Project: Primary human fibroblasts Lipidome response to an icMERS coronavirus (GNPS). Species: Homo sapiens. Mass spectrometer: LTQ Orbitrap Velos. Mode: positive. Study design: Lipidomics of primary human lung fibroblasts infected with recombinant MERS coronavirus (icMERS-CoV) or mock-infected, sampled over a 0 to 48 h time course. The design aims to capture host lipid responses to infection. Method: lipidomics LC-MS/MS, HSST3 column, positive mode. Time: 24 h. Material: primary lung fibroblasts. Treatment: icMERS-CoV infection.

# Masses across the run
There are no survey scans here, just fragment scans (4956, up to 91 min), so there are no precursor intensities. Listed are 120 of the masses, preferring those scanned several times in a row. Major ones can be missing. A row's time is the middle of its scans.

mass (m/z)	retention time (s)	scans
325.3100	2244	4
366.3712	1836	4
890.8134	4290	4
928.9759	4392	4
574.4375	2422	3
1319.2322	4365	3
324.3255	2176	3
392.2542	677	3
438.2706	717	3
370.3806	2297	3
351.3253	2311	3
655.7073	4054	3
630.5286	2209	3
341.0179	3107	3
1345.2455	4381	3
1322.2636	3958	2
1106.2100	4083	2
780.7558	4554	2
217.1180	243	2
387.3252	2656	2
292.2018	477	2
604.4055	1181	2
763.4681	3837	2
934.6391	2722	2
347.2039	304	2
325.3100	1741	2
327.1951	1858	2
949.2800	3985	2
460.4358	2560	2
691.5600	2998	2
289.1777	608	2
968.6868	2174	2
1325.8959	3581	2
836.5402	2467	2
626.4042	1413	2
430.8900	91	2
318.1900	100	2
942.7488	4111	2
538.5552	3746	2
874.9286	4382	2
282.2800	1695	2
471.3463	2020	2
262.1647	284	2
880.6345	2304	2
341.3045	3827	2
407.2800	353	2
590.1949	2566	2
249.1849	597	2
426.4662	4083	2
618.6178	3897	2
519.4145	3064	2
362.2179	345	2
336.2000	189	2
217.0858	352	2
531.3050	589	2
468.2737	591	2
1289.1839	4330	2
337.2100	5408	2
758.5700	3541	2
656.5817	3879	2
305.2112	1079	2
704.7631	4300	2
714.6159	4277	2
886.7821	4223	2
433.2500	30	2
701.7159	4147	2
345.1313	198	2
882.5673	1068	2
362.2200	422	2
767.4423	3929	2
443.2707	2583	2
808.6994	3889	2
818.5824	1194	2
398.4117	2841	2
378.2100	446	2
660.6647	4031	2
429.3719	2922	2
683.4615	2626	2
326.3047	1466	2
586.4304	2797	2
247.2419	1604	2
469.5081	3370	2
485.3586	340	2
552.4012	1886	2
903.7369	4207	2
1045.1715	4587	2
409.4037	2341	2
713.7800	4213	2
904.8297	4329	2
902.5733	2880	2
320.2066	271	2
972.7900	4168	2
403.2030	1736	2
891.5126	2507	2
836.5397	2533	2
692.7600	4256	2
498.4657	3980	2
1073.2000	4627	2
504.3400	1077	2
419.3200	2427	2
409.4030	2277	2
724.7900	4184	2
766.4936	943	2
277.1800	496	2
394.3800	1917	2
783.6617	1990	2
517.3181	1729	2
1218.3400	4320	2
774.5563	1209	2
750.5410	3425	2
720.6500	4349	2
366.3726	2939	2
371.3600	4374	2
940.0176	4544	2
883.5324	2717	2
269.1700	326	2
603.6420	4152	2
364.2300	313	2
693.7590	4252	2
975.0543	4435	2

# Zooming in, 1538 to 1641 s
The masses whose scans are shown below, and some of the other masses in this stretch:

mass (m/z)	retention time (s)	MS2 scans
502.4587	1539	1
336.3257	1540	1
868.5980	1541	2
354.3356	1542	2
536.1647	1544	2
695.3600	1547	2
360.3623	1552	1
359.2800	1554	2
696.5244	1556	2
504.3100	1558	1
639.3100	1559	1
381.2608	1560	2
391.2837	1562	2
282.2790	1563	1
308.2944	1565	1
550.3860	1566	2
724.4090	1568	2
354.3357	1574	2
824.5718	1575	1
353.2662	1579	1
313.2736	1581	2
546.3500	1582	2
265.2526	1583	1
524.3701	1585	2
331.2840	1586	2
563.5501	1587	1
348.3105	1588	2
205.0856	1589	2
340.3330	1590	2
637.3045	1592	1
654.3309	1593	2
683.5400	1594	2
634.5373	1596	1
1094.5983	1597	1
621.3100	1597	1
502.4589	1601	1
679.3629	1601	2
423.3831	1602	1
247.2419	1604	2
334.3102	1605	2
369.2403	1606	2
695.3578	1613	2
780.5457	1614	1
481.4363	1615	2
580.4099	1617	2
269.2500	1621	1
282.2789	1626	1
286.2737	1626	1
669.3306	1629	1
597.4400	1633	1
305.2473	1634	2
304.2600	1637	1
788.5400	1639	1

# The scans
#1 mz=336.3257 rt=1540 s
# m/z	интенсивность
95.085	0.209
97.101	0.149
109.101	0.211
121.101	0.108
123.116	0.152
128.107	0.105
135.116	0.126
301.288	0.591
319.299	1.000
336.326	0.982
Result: Tentatively the lipid FA 22:2 amide (C22H41NO, [M+H]+). Estimated probability 0.81.
Peak assignments: m/z 95.085 C7H11+; m/z 97.101 C7H13+; m/z 109.101 C8H13+; m/z 121.101 C9H13+; m/z 123.116 C9H15+; m/z 128.107 C7H14NO+; m/z 135.116 C10H15+; m/z 301.288 C22H37+; m/z 319.299 C22H39O+; m/z 336.326 C22H42NO+ (precursor)

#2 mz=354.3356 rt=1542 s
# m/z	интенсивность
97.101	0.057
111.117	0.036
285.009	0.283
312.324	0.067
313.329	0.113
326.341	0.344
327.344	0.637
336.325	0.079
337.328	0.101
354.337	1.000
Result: Best ion formula, uncertain: C22H44NO2+. A better scan would help confirm this.

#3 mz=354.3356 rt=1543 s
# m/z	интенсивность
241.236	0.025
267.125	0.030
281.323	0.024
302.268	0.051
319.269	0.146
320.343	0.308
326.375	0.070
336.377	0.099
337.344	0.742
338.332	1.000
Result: Best ion formula, uncertain: C22H44NO2+. A better scan would help confirm this. Much of the strong signal is not assigned to this ion.

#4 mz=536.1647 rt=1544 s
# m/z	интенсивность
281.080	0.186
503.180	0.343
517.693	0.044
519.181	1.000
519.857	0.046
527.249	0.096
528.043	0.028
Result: Reads as siloxane background ion. A better scan would help confirm this. Estimated probability 0.93.

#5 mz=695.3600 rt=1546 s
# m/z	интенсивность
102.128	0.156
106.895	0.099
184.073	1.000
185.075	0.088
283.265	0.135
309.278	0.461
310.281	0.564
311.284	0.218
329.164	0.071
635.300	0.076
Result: Fragments with one fitting formula: 102.128 C6H16N+. No formula scored well. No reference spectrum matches.

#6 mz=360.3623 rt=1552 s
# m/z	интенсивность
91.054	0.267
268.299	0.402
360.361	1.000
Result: Cetalkonium, CCCCCCCCCCCCCCCC[N+](C)(C)Cc1ccccc1 or a close isomer (C25H46N, [M]+). Estimated probability 0.95. Likely class: Benzene and substituted derivatives.
Ranked candidates for C25H46N [M]+: Cetalkonium, CCCCCCCCCCCCCCCC[N+](C)(C)Cc1ccccc1, p=0.46; not listed, p=0.54
Peak assignments: m/z 91.054 C7H7+; m/z 268.299 C18H38N+; m/z 360.361 C25H46N+ (precursor)

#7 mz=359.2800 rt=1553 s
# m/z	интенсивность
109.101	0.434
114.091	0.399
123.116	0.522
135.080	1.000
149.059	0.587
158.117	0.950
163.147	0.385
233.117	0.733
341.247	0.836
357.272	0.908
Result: Fragments with one fitting formula: 123.116 C9H15+, 109.101 C8H13+. No formula scored well. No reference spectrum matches.

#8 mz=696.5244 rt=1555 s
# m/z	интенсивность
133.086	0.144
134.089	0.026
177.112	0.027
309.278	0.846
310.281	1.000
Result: The ion is C36H74NO11+. Much of the strong signal is not assigned to this ion.

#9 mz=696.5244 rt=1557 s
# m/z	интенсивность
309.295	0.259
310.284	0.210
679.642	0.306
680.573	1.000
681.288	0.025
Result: The ion is C36H74NO11+. A better scan would help confirm this. Much of the strong signal is not assigned to this ion.

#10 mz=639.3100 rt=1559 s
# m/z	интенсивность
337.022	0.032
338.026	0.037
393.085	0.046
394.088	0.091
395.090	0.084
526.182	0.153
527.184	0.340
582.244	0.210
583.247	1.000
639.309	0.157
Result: Precursor loses C4H8 to 583.247. No formula scored well. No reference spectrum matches.

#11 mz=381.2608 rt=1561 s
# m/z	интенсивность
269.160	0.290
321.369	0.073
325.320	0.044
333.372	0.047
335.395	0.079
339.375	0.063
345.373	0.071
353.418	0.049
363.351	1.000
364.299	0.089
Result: The ion is C20H38NaO5+. A better scan would help confirm this.

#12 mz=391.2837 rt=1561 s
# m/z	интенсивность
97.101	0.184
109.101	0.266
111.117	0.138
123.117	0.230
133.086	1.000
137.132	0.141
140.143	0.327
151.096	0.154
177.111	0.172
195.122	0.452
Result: Likely formula C24H38O4 ([M+H]+, ion C24H39O4+). Estimated probability 0.77.
Peak assignments: m/z 97.101 C7H13+; m/z 109.101 C8H13+; m/z 111.117 C8H15+; m/z 123.117 C9H15+; m/z 137.132 C10H17+; m/z 151.096 C6H15O4+

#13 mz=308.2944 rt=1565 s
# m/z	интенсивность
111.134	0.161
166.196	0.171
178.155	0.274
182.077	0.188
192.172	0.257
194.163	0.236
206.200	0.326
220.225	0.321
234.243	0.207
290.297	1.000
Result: The ion is C20H38NO+. A better scan would help confirm this.

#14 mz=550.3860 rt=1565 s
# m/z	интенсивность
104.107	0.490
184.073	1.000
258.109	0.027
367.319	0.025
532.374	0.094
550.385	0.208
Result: lysophosphatidylcholine; LPC 20:1; C28H56NO7P; [M+H]+.
Peak assignments: m/z 104.107 C5H14NO+; m/z 184.073 C5H15NO4P+; m/z 532.374 C28H55NO6P+; m/z 550.385 C28H57NO7P+ (precursor)

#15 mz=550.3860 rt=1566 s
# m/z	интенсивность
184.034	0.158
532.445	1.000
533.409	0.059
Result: The ion is C28H57NO7P+. A better scan would help confirm this. Much of the strong signal is not assigned to this ion.

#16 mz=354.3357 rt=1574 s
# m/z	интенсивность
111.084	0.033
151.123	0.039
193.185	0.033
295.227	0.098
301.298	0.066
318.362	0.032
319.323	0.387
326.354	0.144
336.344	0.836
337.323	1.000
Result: Best ion formula, uncertain: C22H44NO2+. Much of the strong signal is not assigned to this ion.

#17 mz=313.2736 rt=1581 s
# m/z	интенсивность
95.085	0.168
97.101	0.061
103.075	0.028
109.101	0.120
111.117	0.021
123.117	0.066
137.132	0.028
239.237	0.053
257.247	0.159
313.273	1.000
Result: Probably MG 16:0, C19H38O4, as [M+H-H2O]+. Estimated probability 0.74.
Peak assignments: m/z 95.085 C7H11+; m/z 97.101 C7H13+; m/z 103.075 C5H11O2+; m/z 109.101 C8H13+; m/z 111.117 C8H15+; m/z 123.117 C9H15+; m/z 137.132 C10H17+; m/z 239.237 C16H31O+; m/z 257.247 C16H33O2+; m/z 313.273 C19H37O3+ (precursor)

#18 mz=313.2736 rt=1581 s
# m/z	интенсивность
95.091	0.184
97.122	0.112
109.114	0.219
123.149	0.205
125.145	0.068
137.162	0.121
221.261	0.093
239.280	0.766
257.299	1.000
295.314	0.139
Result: The ion is C19H37O3+. A better scan would help confirm this. Much of the strong signal is not assigned to this ion.

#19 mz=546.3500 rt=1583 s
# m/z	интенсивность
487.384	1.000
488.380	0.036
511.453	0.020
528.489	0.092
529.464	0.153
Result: The ion is C26H54NNaO7P+. A better scan would help confirm this.

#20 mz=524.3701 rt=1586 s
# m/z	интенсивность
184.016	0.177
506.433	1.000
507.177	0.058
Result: The ion is C26H55NO7P+. Much of the strong signal is not assigned to this ion.

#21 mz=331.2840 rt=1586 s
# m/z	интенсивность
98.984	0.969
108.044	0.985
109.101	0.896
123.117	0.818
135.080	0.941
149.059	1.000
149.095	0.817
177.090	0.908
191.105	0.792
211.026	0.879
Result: Likely formula C19H38O4 ([M+H]+, ion C19H39O4+).

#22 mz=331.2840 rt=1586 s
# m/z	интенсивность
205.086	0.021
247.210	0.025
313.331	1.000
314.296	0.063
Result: Best ion formula, uncertain: C19H39O4+. A better scan would help confirm this. Much of the strong signal is not assigned to this ion.

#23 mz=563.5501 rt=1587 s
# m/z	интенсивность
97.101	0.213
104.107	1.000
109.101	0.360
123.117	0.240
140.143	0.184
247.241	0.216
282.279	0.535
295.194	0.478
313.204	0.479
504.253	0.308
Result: Tentatively the lipid FA 18:1 amide (C18H35NO, [2M+H]+). This ion alone may not settle the call. Estimated probability 0.54.
Peak assignments: m/z 97.101 C7H13+; m/z 104.107 C5H14NO+; m/z 109.101 C8H13+; m/z 123.117 C9H15+; m/z 140.143 C9H18N+; m/z 247.241 C18H31+; m/z 282.279 C18H36NO+

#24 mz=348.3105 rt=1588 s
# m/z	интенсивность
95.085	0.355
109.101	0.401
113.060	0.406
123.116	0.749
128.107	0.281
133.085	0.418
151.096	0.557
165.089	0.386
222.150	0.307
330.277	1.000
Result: Formula candidates: C19H42NO4+, score 0.67. Assuming C19H42NO4+: fragment formulas: 151.096 C6H15O4+, 123.116 C9H15+, 113.060 C6H9O2+, 109.101 C8H13+, 95.085 C7H11+. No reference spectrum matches.

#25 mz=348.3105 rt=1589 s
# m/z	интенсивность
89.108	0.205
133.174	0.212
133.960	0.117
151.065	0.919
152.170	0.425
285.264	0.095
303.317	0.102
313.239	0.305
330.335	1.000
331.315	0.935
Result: Best ion formula, uncertain: C19H42NO4+. This ion alone may not settle the call. Much of the strong signal is not assigned to this ion.

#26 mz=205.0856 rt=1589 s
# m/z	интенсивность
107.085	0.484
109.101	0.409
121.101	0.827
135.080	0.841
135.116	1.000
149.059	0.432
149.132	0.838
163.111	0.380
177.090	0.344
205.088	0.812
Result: The ion is C12H13O3+.

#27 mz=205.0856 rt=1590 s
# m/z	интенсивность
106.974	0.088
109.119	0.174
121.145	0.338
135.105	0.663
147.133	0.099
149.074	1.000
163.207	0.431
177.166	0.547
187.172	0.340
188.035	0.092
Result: The ion is C12H13O3+. A better scan would help confirm this. Much of the strong signal is not assigned to this ion.

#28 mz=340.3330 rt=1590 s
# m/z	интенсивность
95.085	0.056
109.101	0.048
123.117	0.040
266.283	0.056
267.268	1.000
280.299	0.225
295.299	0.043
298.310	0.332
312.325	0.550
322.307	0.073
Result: Fragments with one fitting formula: 95.085 C7H11+. Formula candidates: C20H42N3O+, score 0.13. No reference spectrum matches.

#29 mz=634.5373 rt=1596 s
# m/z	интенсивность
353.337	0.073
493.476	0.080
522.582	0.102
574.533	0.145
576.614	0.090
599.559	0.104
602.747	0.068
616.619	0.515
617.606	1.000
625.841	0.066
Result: Best ion formula, uncertain: C39H72NO5+. A better scan would help confirm this. Much of the strong signal is not assigned to this ion.

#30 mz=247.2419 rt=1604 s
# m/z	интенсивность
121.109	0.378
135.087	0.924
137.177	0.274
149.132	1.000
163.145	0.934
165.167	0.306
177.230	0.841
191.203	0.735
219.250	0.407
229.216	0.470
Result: Best ion formula, uncertain: C18H31+. Much of the strong signal is not assigned to this ion.

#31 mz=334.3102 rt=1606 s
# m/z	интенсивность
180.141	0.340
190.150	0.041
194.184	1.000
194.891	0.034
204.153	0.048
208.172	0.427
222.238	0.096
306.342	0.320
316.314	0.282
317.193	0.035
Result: The ion is C22H40NO+. A better scan would help confirm this. Much of the strong signal is not assigned to this ion.

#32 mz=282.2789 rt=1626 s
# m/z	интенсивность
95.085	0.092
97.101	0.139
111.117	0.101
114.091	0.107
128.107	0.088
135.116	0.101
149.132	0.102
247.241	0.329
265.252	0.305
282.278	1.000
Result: Tentatively the lipid FA 18:1 amide (C18H35NO, [M+H]+). Estimated probability 0.61.
Peak assignments: m/z 95.085 C7H11+; m/z 97.101 C7H13+; m/z 111.117 C8H15+; m/z 114.091 C6H12NO+; m/z 128.107 C7H14NO+; m/z 135.116 C10H15+; m/z 149.132 C11H17+; m/z 247.241 C18H31+; m/z 265.252 C18H33O+; m/z 282.278 C18H36NO+ (precursor)

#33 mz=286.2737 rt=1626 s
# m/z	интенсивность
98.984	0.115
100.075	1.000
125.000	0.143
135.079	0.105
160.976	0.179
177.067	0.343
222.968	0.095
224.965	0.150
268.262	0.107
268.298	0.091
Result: Likely formula C17H35NO2 ([M+H]+, ion C17H36NO2+). Estimated probability 0.72.
Peak assignments: m/z 100.075 C5H10NO+; m/z 268.262 C17H34NO+

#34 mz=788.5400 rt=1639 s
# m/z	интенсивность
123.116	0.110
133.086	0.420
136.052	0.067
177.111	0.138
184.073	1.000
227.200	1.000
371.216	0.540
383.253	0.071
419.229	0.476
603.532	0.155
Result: Probably PS 36:2, C42H78NO10P, as [M+H]+. Estimated probability 0.78.
Peak assignments: m/z 123.116 C9H15+; m/z 184.073 C5H15NO4P+; m/z 227.200 C14H27O2+; m/z 371.216 C16H36O7P+; m/z 383.253 C18H40O6P+; m/z 603.532 C39H71O4+

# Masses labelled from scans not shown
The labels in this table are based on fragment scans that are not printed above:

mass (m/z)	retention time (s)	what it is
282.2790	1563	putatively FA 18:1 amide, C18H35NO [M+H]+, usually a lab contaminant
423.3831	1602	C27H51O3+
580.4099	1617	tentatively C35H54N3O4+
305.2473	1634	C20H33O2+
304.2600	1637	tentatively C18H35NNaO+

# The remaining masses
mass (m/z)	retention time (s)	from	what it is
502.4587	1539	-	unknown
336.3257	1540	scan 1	tentatively FA 22:2 amide, C22H41NO [M+H]+, usually a lab contaminant
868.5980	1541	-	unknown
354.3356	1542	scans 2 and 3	tentatively C22H44NO2+
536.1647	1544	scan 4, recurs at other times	probably a siloxane background ion (perhaps background, or a peak's tail)
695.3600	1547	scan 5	unknown
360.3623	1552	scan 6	Cetalkonium or an isomer, C25H46N [M]+, usually a lab contaminant
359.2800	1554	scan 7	unknown
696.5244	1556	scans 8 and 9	probably C36H74NO11+ (the spectrum may be mixed)
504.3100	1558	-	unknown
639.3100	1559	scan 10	unknown
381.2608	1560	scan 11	probably C20H38NaO5+
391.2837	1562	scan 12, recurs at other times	probably C24H38O4 [M+H]+ (perhaps background, or a peak's tail)
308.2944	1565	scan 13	probably C20H38NO+
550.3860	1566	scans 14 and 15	LPC 20:1, C28H56NO7P [M+H]+
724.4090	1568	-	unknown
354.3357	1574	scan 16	tentatively C22H44NO2+ (the spectrum may be mixed)
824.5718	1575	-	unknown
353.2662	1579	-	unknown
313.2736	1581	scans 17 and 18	likely MG 16:0, C19H38O4 [M+H-H2O]+
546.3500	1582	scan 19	probably C26H54NNaO7P+
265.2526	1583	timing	probably [M+H-NH3]+ of the molecule that gives 563.5501 (tentatively FA 18:1 amide), usually a lab contaminant
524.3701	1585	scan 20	probably C26H55NO7P+ (the spectrum may be mixed)
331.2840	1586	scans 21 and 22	probably C19H38O4 [M+H]+
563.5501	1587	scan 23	tentatively FA 18:1 amide, C18H35NO [2M+H]+, usually a lab contaminant
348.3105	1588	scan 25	tentatively C19H42NO4+ (the spectrum may be mixed)
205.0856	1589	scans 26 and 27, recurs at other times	probably C12H13O3+ (perhaps background, or a peak's tail)
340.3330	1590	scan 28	unknown
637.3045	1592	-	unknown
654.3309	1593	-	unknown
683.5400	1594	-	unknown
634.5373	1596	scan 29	tentatively C39H72NO5+ (the spectrum may be mixed)
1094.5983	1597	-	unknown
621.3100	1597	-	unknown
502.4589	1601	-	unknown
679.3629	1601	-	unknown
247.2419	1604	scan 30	tentatively C18H31+ (the spectrum may be mixed)
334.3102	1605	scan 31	probably C22H40NO+ (the spectrum may be mixed)
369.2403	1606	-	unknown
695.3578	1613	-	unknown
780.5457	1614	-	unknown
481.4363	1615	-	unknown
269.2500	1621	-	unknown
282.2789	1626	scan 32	tentatively FA 18:1 amide, C18H35NO [M+H]+, usually a lab contaminant
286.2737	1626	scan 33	probably C17H35NO2 [M+H]+
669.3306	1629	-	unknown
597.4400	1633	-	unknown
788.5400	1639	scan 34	likely PS 36:2, C42H78NO10P [M+H]+

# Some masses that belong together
- At 1587 s, 2 masses probably come from one molecule, tentatively FA 18:1 amide (C18H35NO), usually a lab contaminant: 563.5501 [2M+H]+ and 265.2526 [M+H-NH3]+.